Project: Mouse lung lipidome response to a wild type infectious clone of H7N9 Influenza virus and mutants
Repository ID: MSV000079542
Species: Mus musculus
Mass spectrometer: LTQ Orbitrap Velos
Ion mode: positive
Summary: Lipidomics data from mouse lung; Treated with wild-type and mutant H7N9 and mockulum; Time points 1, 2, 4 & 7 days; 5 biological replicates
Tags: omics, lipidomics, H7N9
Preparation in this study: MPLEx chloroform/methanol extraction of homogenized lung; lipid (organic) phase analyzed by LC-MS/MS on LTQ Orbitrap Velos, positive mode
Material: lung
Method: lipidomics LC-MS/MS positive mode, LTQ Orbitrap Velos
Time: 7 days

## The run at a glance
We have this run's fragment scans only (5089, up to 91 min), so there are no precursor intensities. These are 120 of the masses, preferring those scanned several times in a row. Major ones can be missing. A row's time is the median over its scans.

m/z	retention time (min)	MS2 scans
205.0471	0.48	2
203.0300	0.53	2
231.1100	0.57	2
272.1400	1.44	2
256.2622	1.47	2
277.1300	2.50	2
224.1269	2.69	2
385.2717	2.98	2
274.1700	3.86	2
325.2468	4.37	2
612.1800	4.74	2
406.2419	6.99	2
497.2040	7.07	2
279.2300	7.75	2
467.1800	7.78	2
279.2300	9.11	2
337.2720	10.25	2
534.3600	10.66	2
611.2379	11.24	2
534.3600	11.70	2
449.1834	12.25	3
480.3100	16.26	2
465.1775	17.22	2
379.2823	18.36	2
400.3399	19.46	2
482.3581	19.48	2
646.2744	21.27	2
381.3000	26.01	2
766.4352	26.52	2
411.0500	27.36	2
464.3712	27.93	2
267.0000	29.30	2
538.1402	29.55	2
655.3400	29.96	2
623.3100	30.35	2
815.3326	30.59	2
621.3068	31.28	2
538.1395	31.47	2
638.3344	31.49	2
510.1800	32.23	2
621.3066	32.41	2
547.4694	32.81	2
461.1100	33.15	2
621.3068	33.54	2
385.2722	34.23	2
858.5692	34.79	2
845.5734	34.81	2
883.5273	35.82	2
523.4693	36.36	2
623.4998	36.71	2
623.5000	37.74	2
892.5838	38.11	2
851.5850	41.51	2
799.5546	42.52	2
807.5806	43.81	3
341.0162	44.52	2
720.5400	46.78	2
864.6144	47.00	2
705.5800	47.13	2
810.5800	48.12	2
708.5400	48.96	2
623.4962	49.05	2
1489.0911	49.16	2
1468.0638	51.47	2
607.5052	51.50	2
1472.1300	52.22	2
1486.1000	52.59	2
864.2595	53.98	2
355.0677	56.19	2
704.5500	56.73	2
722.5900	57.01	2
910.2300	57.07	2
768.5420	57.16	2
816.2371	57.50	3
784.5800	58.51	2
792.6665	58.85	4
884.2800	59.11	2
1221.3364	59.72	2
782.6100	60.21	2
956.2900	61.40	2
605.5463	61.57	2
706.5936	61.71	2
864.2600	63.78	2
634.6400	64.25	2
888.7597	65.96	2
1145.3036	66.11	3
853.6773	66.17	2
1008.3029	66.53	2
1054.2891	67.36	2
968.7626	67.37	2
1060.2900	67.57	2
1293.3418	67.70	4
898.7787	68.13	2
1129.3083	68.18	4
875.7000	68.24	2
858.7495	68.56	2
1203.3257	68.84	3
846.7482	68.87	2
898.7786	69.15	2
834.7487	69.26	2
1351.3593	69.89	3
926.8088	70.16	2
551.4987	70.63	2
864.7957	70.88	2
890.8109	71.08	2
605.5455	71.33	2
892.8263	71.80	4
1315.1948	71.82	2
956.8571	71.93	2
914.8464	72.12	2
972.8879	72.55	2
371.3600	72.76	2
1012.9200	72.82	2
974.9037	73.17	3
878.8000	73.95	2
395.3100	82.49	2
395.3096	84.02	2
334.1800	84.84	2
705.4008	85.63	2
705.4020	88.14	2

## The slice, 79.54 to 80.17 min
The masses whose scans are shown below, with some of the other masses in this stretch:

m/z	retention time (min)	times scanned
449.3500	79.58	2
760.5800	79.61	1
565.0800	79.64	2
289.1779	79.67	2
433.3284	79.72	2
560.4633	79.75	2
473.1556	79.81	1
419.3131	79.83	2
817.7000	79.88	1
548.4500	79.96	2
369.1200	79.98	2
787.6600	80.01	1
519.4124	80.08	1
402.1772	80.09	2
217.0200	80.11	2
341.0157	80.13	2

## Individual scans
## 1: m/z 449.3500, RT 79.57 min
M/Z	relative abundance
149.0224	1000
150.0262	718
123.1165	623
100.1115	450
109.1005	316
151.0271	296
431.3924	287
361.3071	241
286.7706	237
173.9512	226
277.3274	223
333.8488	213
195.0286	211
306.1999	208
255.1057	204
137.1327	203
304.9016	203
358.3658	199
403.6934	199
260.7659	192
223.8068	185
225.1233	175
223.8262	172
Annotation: Fragments with one fitting formula: 123.1165 C9H15+, 109.1005 C8H13+, 100.1115 C6H14N+.

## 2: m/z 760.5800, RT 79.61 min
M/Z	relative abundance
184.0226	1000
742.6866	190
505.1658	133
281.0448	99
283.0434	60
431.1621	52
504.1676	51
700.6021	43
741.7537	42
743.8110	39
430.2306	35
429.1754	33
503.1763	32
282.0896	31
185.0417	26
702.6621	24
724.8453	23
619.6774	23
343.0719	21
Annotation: Probably PC 34:1, C42H82NO8P, as [M+H]+. Estimated probability 0.76.
Peaks:
184.0226 C7H6NO5+

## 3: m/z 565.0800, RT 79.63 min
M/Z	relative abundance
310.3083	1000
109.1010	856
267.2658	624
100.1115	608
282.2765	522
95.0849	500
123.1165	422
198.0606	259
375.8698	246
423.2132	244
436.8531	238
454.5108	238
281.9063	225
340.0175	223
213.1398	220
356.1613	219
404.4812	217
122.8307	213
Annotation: Tentative composition C16H27N2O16P2+. A better scan would help confirm this.

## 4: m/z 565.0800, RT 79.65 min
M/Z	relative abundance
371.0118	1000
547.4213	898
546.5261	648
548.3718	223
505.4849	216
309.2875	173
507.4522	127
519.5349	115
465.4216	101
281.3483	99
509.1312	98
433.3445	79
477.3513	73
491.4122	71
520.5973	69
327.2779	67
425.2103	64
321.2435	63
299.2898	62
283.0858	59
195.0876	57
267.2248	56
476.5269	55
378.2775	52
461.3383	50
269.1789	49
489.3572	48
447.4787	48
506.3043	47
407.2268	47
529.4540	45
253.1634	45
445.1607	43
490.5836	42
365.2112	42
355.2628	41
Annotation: Tentative composition C16H27N2O16P2+.

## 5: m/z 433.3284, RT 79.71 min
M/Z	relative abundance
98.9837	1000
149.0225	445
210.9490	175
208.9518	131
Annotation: Tentative composition C27H45O4+. Some main peaks are unassigned, so the spectrum may be mixed.

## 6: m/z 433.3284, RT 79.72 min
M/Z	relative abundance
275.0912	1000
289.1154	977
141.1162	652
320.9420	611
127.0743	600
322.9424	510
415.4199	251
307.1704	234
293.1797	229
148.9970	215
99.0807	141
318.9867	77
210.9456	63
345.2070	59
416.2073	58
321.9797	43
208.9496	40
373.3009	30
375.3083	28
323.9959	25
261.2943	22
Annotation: Tentative composition C27H45O4+. Some main peaks are unassigned, so the spectrum may be mixed.

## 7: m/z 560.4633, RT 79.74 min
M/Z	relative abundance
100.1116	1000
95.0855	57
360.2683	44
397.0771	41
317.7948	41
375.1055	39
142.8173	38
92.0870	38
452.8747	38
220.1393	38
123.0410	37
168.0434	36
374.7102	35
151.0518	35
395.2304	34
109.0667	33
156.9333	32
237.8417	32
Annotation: Tentative composition C35H62NO4+. A better scan would help confirm this. Estimated probability 0.80.
Peaks:
100.1116 C6H14N+
95.0855 C7H11+

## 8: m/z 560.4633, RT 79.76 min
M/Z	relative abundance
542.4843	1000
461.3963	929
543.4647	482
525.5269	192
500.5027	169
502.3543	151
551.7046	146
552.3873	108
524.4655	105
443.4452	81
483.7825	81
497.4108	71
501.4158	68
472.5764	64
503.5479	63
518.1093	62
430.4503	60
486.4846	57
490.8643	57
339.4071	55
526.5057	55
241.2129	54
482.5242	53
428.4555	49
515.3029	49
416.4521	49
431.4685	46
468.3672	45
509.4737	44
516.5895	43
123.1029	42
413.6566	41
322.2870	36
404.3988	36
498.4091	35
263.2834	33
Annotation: Tentative composition C35H62NO4+. A better scan would help confirm this.

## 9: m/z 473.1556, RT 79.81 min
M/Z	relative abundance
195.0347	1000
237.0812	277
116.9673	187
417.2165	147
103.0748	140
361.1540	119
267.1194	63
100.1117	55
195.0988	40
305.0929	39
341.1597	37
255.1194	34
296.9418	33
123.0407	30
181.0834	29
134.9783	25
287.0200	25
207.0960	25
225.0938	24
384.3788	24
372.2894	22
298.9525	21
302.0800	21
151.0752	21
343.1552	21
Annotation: Fragments with one fitting formula: 103.0748 C5H11O2+, 100.1117 C6H14N+.

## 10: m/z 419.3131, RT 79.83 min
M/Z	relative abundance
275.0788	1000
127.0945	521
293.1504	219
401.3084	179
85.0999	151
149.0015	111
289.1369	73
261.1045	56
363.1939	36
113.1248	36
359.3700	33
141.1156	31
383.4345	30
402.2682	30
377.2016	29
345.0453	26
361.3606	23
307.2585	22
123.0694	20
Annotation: The ion is C26H43O4+. A better scan would help confirm this. Some main peaks are unassigned, so the spectrum may be mixed.

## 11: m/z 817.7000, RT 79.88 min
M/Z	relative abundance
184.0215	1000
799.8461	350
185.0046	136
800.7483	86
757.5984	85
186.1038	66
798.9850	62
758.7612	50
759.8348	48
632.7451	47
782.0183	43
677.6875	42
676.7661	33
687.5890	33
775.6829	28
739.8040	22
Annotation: Tentative composition C47H96N2O6P+. What was isolated is the M+2 isotope of that ion.

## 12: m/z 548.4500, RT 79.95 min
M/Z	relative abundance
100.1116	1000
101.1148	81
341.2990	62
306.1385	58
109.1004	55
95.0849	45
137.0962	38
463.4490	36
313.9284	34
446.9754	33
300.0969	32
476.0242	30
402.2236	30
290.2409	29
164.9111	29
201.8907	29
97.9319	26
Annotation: Fragments with one fitting formula: 109.1004 C8H13+, 100.1116 C6H14N+. Formula candidates: C30H62NO7+, score 0.31.

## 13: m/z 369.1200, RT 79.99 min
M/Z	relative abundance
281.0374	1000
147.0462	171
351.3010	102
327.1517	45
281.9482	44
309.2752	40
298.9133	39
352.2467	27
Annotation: Reads as siloxane background ion. A better scan would help confirm this. Estimated probability 0.93.

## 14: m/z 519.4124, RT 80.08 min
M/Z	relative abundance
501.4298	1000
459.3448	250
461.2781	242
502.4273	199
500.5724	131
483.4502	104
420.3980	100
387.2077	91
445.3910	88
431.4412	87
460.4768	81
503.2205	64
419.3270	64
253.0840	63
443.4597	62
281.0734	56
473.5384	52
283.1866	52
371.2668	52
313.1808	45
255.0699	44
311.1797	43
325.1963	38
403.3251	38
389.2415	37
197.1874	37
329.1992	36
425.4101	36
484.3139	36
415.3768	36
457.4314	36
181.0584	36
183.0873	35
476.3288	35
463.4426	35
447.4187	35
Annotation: Tentative composition C31H55N2O4+. A better scan would help confirm this. Some main peaks are unassigned, so the spectrum may be mixed.

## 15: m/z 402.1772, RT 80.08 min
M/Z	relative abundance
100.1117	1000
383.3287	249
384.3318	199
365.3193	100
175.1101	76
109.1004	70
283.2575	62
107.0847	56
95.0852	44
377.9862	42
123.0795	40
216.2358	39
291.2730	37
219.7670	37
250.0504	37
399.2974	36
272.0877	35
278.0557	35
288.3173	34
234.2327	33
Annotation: Fragments with one fitting formula: 109.1004 C8H13+, 107.0847 C8H11+, 100.1117 C6H14N+.

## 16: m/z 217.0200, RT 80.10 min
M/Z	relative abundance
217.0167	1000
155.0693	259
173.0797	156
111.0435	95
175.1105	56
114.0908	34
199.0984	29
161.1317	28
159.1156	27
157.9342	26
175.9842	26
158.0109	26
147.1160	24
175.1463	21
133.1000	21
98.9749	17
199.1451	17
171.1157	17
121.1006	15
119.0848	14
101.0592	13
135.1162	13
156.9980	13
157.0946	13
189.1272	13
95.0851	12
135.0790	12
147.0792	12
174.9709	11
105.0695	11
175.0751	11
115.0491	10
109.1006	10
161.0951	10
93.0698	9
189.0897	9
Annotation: Unassigned.

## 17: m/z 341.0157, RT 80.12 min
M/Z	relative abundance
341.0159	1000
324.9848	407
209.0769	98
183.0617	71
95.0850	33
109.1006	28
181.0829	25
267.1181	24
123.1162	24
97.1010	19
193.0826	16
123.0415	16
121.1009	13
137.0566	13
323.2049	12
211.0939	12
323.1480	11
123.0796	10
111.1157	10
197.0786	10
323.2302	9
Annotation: Fragments with one fitting formula: 123.1162 C9H15+, 109.1006 C8H13+, 95.0850 C7H11+.

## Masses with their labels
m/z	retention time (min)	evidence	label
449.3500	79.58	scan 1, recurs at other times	unknown (perhaps background, or a peak's tail)
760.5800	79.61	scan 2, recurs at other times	likely PC 34:1, C42H82NO8P [M+H]+ (perhaps background, or a peak's tail)
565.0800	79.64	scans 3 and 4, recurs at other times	tentatively C16H27N2O16P2+ (perhaps background, or a peak's tail)
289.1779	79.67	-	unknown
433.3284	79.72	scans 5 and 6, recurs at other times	tentatively C27H45O4+ (the spectrum may be mixed) (perhaps background, or a peak's tail)
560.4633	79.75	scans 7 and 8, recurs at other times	tentatively C35H62NO4+ (perhaps background, or a peak's tail)
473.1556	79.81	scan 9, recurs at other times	unknown (perhaps background, or a peak's tail)
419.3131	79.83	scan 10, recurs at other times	probably C26H43O4+ (the spectrum may be mixed) (perhaps background, or a peak's tail)
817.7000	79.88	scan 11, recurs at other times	perhaps an isotope peak of C47H96N2O6P+ (perhaps background, or a peak's tail)
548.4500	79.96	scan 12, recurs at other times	unknown (perhaps background, or a peak's tail)
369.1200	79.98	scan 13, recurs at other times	probably a siloxane background ion (perhaps background, or a peak's tail)
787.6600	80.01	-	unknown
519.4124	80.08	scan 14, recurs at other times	tentatively C31H55N2O4+ (the spectrum may be mixed) (perhaps background, or a peak's tail)
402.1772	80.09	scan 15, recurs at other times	unknown (perhaps background, or a peak's tail)
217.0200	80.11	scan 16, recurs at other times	unknown (perhaps background, or a peak's tail)
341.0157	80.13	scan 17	unknown